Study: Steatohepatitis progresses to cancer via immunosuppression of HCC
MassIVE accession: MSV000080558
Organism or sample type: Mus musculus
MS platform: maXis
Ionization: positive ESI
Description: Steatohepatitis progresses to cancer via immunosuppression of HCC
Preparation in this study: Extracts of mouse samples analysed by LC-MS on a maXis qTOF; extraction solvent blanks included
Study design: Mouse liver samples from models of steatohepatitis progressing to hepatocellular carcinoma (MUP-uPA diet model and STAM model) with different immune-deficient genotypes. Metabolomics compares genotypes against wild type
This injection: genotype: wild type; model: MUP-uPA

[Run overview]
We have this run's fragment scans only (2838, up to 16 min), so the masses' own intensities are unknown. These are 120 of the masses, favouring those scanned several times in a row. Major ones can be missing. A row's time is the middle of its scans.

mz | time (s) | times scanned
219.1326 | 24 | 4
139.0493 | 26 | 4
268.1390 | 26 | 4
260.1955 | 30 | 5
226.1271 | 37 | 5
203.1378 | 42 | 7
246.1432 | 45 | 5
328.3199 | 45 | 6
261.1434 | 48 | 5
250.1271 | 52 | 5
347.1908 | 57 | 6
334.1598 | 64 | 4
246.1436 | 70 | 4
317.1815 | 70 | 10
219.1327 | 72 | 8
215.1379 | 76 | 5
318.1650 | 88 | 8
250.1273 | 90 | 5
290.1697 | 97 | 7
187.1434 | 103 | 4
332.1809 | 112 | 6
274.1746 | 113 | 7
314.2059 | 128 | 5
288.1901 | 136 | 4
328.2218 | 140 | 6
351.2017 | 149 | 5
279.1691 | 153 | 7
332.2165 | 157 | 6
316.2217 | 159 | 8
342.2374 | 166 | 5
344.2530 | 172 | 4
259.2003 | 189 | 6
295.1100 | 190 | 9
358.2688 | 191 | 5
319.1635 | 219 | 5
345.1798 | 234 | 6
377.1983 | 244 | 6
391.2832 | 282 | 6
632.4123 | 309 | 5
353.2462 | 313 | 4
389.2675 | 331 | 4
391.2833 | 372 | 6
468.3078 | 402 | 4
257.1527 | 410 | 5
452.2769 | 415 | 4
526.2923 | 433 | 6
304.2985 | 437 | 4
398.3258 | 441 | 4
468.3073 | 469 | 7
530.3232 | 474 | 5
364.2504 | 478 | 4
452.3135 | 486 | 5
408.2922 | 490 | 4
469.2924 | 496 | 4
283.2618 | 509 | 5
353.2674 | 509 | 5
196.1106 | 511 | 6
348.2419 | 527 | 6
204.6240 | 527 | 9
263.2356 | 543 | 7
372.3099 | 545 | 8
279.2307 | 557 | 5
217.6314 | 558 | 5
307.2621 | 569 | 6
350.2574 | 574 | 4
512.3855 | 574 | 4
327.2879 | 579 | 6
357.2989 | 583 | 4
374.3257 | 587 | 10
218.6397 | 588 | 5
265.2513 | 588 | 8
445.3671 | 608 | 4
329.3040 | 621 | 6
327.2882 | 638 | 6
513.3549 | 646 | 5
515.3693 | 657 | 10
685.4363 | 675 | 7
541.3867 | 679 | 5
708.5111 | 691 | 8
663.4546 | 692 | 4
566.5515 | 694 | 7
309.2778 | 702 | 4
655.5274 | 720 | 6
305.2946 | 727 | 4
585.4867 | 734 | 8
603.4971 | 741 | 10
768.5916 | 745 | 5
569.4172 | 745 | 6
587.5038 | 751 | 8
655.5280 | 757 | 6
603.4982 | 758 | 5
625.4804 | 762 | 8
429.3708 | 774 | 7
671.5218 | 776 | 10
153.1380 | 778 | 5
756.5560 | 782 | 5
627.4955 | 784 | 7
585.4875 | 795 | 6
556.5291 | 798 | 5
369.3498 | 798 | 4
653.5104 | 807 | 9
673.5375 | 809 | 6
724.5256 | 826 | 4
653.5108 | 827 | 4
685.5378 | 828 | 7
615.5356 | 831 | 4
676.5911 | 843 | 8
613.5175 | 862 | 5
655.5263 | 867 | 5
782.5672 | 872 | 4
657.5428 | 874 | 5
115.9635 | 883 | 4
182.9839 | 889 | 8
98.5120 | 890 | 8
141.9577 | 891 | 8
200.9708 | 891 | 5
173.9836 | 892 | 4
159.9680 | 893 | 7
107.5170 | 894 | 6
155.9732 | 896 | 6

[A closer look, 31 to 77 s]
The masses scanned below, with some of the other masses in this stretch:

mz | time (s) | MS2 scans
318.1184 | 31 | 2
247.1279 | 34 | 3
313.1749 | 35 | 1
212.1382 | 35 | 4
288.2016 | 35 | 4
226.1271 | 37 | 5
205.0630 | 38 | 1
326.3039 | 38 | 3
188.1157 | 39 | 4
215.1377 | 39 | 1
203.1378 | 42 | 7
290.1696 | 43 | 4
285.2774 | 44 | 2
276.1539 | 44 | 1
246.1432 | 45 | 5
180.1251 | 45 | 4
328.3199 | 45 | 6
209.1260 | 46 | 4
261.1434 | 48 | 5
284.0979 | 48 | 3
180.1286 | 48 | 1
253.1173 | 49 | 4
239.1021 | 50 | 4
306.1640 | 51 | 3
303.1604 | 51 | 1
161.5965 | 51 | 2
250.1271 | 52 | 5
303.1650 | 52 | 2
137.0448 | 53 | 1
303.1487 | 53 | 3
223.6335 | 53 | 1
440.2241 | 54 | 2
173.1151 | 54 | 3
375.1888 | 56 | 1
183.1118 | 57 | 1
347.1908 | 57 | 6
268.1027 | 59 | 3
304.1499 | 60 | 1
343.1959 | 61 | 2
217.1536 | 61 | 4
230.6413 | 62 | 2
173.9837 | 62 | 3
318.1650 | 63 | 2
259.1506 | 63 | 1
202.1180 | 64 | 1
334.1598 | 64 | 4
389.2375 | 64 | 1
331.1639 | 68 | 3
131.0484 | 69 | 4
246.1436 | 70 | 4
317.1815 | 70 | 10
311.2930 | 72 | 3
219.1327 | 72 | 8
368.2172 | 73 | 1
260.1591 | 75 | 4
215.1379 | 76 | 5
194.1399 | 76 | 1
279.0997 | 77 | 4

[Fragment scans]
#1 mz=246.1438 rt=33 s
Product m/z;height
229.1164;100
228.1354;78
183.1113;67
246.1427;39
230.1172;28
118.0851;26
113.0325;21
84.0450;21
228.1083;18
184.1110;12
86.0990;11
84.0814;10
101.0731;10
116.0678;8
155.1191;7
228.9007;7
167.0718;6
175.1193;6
Ion C10H20N3O4+, likely [M+H]+ of C10H19N3O4; structure open. Class: Carboxylic acids and derivatives.
Fragment ions:
  246.1427 precursor
  229.1164 C10H17N2O4+
  228.1354 C10H18N3O3+
  183.1113 C9H15N2O2+
  118.0851 C5H12NO2+
  84.0814 C5H10N+
  84.0450 C4H6NO+
Ranked candidates for C10H19N3O4 [M+H]+:
  Glutaminyl-Valine, CC(C)C(NC(=O)C(N)CCC(N)=O)C(=O)O (0.30)
  not listed (0.70)

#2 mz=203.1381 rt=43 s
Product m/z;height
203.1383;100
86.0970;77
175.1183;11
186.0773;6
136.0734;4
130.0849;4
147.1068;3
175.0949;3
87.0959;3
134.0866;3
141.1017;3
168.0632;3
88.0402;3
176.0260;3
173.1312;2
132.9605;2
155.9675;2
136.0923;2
Ion C9H19N2O3+, likely [M+H]+ of C9H18N2O3; structure open. Class: Carboxylic acids and derivatives.
Fragment ions:
  203.1383 precursor
  130.0849 C6H12NO2+
  86.0970 C5H12N+

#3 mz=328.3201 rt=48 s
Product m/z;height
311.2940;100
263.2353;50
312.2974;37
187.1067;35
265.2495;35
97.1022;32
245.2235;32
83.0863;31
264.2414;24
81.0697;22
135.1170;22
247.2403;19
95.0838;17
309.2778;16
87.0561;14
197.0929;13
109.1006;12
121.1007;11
Ion formula C20H42NO2+; adduct and structure open.
Fragment ions:
  311.2940 C20H39O2+
  265.2495 C18H33O+
  247.2403 C18H31+
  135.1170 C10H15+
  121.1007 C9H13+
  109.1006 C8H13+
  97.1022 C7H13+
  95.0838 C7H11+
  83.0863 C6H11+
  81.0697 C6H9+
Ranked candidates:
  NAE 18:0, CCCCCCCCCCCCCCCCCC(=O)NCCO as [M+H]+ (0.09)
  oleyl acetate, CCCCCCCCC=CCCCCCCCCOC(C)=O as [M+NH4]+ (0.03)
  not listed (0.88)

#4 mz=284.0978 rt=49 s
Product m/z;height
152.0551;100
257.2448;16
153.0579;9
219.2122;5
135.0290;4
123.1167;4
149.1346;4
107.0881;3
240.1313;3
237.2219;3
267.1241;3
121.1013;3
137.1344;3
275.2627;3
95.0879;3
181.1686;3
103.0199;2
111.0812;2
This mass peaks at the same time as that of scan 1, and together they fit one molecule, C10H19N3O4, as [M+H]+ there and [M+K]+ here. From this scan alone: Ion C10H14N5O5+, likely [M+H]+ of C10H13N5O5; structure open. Class: Purine nucleosides.

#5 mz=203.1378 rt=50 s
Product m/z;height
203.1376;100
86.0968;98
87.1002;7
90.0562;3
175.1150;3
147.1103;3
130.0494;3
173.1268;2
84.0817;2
Ion C9H19N2O3+, likely [M+H]+ of C9H18N2O3; structure open. Class: Carboxylic acids and derivatives.
Fragment ions:
  203.1376 precursor
  86.0968 C5H12N+

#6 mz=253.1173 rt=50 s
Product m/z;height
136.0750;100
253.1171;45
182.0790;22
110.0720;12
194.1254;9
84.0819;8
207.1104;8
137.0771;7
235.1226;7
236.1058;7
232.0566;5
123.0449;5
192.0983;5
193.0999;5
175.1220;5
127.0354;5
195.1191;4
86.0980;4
Ion C12H17N2O4+, likely [M+H]+ of C12H16N2O4; structure open. Class: Carboxylic acids and derivatives.
Fragment ions:
  253.1171 precursor
  207.1104 C11H15N2O2+
  182.0790 C9H12NO3+
  175.1220 C11H15N2+
  136.0750 C8H10NO+
  123.0449 C7H7O2+
  84.0819 C5H10N+
Ranked candidates for C12H16N2O4 [M+H]+:
  CC(N)C(=O)NC(Cc1ccc(O)cc1)C(=O)O (0.32)
  H-Beta-Ala-Tyr-OH, NCCC(=O)NC(Cc1ccc(O)cc1)C(=O)O (0.06)
  not listed (0.62)

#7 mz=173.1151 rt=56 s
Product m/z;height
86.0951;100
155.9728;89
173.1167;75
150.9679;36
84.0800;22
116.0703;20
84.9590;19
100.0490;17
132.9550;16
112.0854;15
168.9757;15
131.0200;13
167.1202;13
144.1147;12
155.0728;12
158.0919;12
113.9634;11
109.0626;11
By mass alone: 116.0703 C5H10NO2+, 100.0490 C3H6N3O+. No confident formula. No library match.

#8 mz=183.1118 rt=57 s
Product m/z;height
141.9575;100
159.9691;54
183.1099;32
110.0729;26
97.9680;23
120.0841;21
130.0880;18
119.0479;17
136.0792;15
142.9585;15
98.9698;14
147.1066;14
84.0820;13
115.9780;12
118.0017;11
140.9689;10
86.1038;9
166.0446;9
Tentative composition C9H15N2O2+. This ion alone may not settle the call. Much of the strong signal is not assigned to this ion.

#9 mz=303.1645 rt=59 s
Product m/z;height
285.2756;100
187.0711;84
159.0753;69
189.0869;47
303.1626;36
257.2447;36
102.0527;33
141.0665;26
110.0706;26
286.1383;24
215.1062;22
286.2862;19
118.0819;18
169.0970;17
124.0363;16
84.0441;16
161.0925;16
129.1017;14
Precursor loses NH3 to 286.1383. By mass alone: 84.0441 C4H6NO+. No confident formula. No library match.

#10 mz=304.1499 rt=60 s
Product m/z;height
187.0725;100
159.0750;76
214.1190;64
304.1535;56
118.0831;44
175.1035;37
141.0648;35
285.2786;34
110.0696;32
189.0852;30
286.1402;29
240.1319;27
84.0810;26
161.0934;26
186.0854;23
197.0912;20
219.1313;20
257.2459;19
Precursor loses H2O to 286.1402, CH2O2 + H2O to 240.1319. By mass alone: 84.0810 C5H10N+. No confident formula. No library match.

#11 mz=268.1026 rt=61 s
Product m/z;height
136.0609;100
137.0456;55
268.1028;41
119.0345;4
[M+H]+ of C10H13N5O4, probably Adenosine, Nc1ncnc2c1ncn2C1OC(CO)C(O)C1O. Class: Purine nucleosides.
Fragment ions:
  268.1028 precursor
  137.0456 C5H5N4O+
  136.0609 C5H6N5+ protonated adenine
Ranked candidates for C10H13N5O4 [M+H]+:
  Adenosine, Nc1ncnc2c1ncn2C1OC(CO)C(O)C1O (0.83)
  not listed (0.17)

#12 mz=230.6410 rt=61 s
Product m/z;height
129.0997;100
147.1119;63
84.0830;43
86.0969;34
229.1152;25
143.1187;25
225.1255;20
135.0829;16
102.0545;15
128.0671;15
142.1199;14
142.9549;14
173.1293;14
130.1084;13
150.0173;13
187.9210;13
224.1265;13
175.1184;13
No confident formula. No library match.

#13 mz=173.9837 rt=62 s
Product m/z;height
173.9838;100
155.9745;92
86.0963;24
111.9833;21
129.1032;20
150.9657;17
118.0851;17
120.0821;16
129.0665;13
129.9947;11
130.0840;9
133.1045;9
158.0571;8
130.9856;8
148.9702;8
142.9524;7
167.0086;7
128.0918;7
Precursor loses CO2 to 129.9947. Ranked ion formulas (unconfirmed): C5H4NO4S+ 0.30. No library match.

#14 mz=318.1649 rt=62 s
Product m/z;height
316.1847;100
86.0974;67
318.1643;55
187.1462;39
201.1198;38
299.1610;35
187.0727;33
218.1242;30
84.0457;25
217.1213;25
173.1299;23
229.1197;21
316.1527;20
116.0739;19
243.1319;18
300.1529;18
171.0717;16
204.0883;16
Tentative composition C13H24N3O6+. This scan alone may not settle the call.

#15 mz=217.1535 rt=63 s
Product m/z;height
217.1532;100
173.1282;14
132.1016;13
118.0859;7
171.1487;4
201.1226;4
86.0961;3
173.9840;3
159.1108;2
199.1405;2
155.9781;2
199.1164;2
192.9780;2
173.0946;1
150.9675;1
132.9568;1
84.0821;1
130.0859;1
Ion C10H21N2O3+, likely [M+H]+ of C10H20N2O3; structure open. Class: Carboxylic acids and derivatives.
Fragment ions:
  217.1532 precursor
  201.1226 C9H17N2O3+
  173.1282 C8H17N2O2+
  171.1487 C9H19N2O+
  159.1108 C7H15N2O2+
  132.1016 C6H14NO2+
  130.0859 C6H12NO2+
  118.0859 C5H12NO2+
  86.0961 C5H12N+

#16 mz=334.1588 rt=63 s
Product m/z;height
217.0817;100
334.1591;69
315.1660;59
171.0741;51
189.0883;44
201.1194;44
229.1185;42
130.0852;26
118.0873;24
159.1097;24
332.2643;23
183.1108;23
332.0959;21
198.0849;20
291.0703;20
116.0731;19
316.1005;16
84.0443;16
Tentative composition C13H24N3O7+. This scan alone may not settle the call.
Fragment ions:
  334.1591 precursor
  229.1185 C10H17N2O4+
  217.0817 C8H13N2O5+
  198.0849 C8H12N3O3+
  183.1108 C9H15N2O2+
  171.0741 C7H11N2O3+
  130.0852 C6H12NO2+
  118.0873 C5H12NO2+
  84.0443 C4H6NO+
Ranked candidates for C13H23N3O7 [M+H]+:
  Ser-Glu-Val, CC(C)C(NC(=O)C(CCC(=O)O)NC(=O)C(N)CO)C(=O)O (0.10)
  Glu-Val-Ser, CC(C)C(NC(=O)C(N)CCC(=O)O)C(=O)NC(CO)C(=O)O (0.06)
  Glu-Ser-Val, CC(C)C(NC(=O)C(CO)NC(=O)C(N)CCC(=O)O)C(=O)O (0.05)
  not listed (0.79)

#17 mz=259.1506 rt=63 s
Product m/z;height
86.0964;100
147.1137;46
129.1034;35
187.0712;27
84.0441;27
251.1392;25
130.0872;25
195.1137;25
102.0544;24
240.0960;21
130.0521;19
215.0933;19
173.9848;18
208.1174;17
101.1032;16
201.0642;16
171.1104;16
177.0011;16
By mass alone: 130.0872 C6H12NO2+, 86.0964 C5H12N+, 84.0441 C4H6NO+. No confident formula. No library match.

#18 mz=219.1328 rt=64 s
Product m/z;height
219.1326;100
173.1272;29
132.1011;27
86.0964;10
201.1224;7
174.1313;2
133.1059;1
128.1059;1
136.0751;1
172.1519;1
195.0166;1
Ion formula C9H19N2O4+; adduct and structure open. Class: Carboxylic acids and derivatives.
Fragment ions:
  219.1326 precursor
  201.1224 C9H17N2O3+
  173.1272 C8H17N2O2+
  132.1011 C6H14NO2+
  86.0964 C5H12N+

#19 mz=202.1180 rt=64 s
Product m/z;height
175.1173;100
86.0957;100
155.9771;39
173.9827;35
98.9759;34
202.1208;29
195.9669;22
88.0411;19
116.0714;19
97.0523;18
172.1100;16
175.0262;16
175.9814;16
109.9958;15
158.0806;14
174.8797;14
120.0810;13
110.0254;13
By mass alone: 116.0714 C5H10NO2+, 86.0957 C5H12N+. No confident formula. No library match.

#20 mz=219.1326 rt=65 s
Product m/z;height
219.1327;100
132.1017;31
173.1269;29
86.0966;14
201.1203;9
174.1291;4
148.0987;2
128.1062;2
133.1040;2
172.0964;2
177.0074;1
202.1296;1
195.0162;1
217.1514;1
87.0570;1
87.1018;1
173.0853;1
Tentatively Serylleucine, CC(C)CC(NC(=O)C(N)CO)C(=O)O or a related isomer (C9H18N2O4, [M+H]+). Class: Carboxylic acids and derivatives.
Fragment ions:
  219.1327 precursor
  173.1269 C8H17N2O2+
  172.0964 C8H14NO3+
  132.1017 C6H14NO2+
  128.1062 C7H14NO+
  86.0966 C5H12N+

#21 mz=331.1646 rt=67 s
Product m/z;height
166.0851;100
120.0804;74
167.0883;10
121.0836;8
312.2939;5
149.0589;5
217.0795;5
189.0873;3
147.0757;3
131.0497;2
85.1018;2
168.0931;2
Ion formula C18H23N2O4+; adduct and structure open. Class: Carboxylic acids and derivatives.
Fragment ions:
  166.0851 C9H12NO2+
  149.0589 C9H9O2+
  120.0804 C8H10N+

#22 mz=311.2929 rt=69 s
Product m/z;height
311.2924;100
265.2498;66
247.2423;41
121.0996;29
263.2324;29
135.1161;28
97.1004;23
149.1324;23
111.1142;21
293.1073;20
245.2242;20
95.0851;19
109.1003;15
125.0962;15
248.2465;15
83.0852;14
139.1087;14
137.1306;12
Tentatively the lipid FA 18:1 ethyl ester (C20H38O2, [M+H]+).
Fragment ions:
  311.2924 precursor
  265.2498 C18H33O+
  247.2423 C18H31+
  245.2242 C18H29+
  149.1324 C11H17+
  137.1306 C10H17+
  135.1161 C10H15+
  125.0962 C8H13O+
  121.0996 C9H13+
  109.1003 C8H13+
  97.1004 C7H13+
  95.0851 C7H11+
  83.0852 C6H11+

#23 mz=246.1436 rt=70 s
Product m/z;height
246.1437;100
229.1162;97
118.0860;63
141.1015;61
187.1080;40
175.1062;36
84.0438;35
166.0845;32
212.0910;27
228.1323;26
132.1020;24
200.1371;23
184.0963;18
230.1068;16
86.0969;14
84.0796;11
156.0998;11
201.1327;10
Ion C10H20N3O4+, likely [M+H]+ of C10H19N3O4; structure open. Class: Carboxylic acids and derivatives.
Fragment ions:
  246.1437 precursor
  229.1162 C10H17N2O4+
  228.1323 C10H18N3O3+
  200.1371 C9H18N3O2+
  187.1080 C8H15N2O3+
  184.0963 C9H14NO3+
  175.1062 C7H15N2O3+
  166.0845 C9H12NO2+
  156.0998 C8H14NO2+
  141.1015 C7H13N2O+
  132.1020 C6H14NO2+
  118.0860 C5H12NO2+
  86.0969 C5H12N+
  84.0796 C5H10N+
  84.0438 C4H6NO+
Ranked candidates for C10H19N3O4 [M+H]+:
  Asparaginyl-Isoleucine, CCC(C)C(NC(=O)C(N)CC(N)=O)C(=O)O (0.11)
  Asn-Leu, CC(C)CC(NC(=O)C(N)CC(N)=O)C(=O)O (0.04)
  not listed (0.85)

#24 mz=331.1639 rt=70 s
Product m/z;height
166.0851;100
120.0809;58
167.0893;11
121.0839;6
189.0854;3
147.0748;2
Ion formula C18H23N2O4+; adduct and structure open. Class: Carboxylic acids and derivatives.
Fragment ions:
  166.0851 C9H12NO2+
  120.0809 C8H10N+

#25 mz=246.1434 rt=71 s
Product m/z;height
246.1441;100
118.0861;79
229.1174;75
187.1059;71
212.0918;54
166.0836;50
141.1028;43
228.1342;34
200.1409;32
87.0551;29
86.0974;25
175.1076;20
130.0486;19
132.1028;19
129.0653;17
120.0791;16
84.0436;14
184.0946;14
Ion C10H20N3O4+, likely [M+H]+ of C10H19N3O4; structure open. Class: Carboxylic acids and derivatives.
Fragment ions:
  246.1441 precursor
  229.1174 C10H17N2O4+
  228.1342 C10H18N3O3+
  187.1059 C8H15N2O3+
  184.0946 C9H14NO3+
  175.1076 C7H15N2O3+
  141.1028 C7H13N2O+
  132.1028 C6H14NO2+
  130.0486 C5H8NO3+
  129.0653 C5H9N2O2+
  120.0791 C8H10N+
  118.0861 C5H12NO2+
  87.0551 C3H7N2O+
  86.0974 C5H12N+
  84.0436 C4H6NO+
Ranked candidates for C10H19N3O4 [M+H]+:
  Asparaginyl-Isoleucine, CCC(C)C(NC(=O)C(N)CC(N)=O)C(=O)O (0.11)
  Asn-Leu, CC(C)CC(NC(=O)C(N)CC(N)=O)C(=O)O (0.04)
  not listed (0.85)

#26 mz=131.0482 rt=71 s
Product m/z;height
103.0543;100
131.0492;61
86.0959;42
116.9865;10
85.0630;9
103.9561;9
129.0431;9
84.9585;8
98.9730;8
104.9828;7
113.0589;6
Precursor loses CO to 103.0543. By mass alone: 103.0543 C8H7+. No confident formula. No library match.

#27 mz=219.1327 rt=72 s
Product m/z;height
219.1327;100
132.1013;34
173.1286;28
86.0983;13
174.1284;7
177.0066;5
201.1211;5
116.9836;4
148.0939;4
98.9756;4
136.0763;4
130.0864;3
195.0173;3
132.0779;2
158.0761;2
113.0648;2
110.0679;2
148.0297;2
Ion C9H19N2O4+, likely [M+H]+ of C9H18N2O4; structure open. Class: Carboxylic acids and derivatives.
Fragment ions:
  219.1327 precursor
  201.1211 C9H17N2O3+
  173.1286 C8H17N2O2+
  136.0763 C8H10NO+
  132.1013 C6H14NO2+
  130.0864 C6H12NO2+
Ranked candidates for C9H18N2O4 [M+H]+:
  Serylleucine, CC(C)CC(NC(=O)C(N)CO)C(=O)O (0.33)
  Ser-Ile, CCC(C)C(NC(=O)C(N)CO)C(=O)O (0.09)
  not listed (0.58)

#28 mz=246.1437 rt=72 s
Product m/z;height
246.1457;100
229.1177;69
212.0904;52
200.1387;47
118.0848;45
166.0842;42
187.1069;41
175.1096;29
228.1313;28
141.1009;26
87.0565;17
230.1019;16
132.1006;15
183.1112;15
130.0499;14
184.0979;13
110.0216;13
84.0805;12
Ion C10H20N3O4+, likely [M+H]+ of C10H19N3O4; structure open. Class: Carboxylic acids and derivatives.
Fragment ions:
  246.1457 precursor
  229.1177 C10H17N2O4+
  228.1313 C10H18N3O3+
  200.1387 C9H18N3O2+
  187.1069 C8H15N2O3+
  184.0979 C9H14NO3+
  183.1112 C9H15N2O2+
  166.0842 C9H12NO2+
  141.1009 C7H13N2O+
  132.1006 C6H14NO2+
  130.0499 C5H8NO3+
  118.0848 C5H12NO2+
  87.0565 C3H7N2O+
  84.0805 C5H10N+
Ranked candidates for C10H19N3O4 [M+H]+:
  Asparaginyl-Isoleucine, CCC(C)C(NC(=O)C(N)CC(N)=O)C(=O)O (0.11)
  Asn-Leu, CC(C)CC(NC(=O)C(N)CC(N)=O)C(=O)O (0.04)
  not listed (0.85)

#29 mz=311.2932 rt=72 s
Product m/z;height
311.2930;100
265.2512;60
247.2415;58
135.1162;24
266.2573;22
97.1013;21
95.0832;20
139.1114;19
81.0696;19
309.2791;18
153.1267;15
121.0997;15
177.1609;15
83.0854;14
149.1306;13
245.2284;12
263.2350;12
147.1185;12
Ion C20H39O2+, likely [M+H]+ of C20H38O2; structure open. Class: Fatty Acyls.
Fragment ions:
  311.2930 precursor
  265.2512 C18H33O+
  263.2350 C18H31O+
  247.2415 C18H31+
  153.1267 C10H17O+
  149.1306 C11H17+
  139.1114 C9H15O+
  135.1162 C10H15+
  121.0997 C9H13+
  97.1013 C7H13+
  83.0854 C6H11+
  81.0696 C6H9+

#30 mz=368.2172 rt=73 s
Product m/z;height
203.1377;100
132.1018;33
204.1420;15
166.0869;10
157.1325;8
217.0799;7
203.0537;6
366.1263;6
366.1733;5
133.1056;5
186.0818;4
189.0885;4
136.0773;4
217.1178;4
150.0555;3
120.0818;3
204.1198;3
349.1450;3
Ranked ion formulas (unconfirmed): C18H30N3O5+ 0.13. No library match.

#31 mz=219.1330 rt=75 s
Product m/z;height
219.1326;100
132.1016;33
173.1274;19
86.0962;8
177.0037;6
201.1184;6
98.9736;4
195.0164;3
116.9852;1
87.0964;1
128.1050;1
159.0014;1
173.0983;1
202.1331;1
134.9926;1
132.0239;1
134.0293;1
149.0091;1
Ion C9H19N2O4+, likely [M+H]+ of C9H18N2O4; structure open. Class: Carboxylic acids and derivatives.
Fragment ions:
  219.1326 precursor
  173.1274 C8H17N2O2+
  132.1016 C6H14NO2+
  86.0962 C5H12N+
Ranked candidates for C9H18N2O4 [M+H]+:
  Serylleucine, CC(C)CC(NC(=O)C(N)CO)C(=O)O (0.34)
  Ser-Ile, CCC(C)C(NC(=O)C(N)CO)C(=O)O (0.09)
  not listed (0.57)

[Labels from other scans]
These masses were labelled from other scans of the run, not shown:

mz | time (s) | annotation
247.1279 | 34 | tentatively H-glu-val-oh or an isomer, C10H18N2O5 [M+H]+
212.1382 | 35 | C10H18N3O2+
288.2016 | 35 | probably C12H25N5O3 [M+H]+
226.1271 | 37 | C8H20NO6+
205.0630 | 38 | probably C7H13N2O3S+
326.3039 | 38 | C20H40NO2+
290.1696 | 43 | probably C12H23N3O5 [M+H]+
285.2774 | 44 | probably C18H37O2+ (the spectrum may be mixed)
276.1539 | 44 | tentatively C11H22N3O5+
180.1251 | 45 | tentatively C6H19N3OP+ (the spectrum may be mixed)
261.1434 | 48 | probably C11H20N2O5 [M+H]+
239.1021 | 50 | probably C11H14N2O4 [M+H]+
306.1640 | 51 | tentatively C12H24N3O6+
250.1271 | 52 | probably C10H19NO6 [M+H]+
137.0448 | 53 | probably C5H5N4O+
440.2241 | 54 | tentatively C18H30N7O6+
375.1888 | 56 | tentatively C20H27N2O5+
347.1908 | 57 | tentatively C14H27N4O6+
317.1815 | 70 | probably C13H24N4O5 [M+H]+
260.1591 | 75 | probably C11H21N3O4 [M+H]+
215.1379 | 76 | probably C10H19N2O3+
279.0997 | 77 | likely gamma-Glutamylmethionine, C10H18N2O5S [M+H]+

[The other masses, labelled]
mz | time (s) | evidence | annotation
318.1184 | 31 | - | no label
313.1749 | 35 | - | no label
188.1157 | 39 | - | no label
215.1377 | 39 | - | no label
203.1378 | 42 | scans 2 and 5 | probably C9H18N2O3 [M+H]+
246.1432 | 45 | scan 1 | probably C10H19N3O4 [M+H]+
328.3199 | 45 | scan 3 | C20H42NO2+
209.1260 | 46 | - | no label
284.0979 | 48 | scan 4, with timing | probably C10H13N5O5 [M+H]+, though it may just be [M+K]+ of the molecule that gives 246.1432 (C10H19N3O4)
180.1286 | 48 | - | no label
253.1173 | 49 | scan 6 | probably C12H16N2O4 [M+H]+
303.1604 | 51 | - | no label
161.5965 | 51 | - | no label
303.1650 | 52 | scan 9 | no label
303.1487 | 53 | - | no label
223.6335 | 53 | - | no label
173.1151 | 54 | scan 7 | no label
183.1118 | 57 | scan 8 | tentatively C9H15N2O2+ (the spectrum may be mixed)
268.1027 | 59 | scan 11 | likely Adenosine, C10H13N5O4 [M+H]+
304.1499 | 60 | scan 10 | no label
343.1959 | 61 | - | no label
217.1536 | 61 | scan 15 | probably C10H20N2O3 [M+H]+
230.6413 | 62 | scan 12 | no label
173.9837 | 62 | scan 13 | no label
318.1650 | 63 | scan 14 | tentatively C13H24N3O6+
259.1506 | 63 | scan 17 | no label
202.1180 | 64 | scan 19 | no label
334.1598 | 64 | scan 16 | tentatively C13H24N3O7+
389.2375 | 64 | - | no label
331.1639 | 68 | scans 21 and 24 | C18H23N2O4+
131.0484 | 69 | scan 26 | no label
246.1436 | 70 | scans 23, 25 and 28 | probably C10H19N3O4 [M+H]+
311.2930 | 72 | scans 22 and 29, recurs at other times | tentatively FA 18:1 ethyl ester, C20H38O2 [M+H]+ (perhaps background, or a peak's tail)
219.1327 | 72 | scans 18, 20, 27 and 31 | tentatively Serylleucine or an isomer, C9H18N2O4 [M+H]+
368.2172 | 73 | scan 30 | no label
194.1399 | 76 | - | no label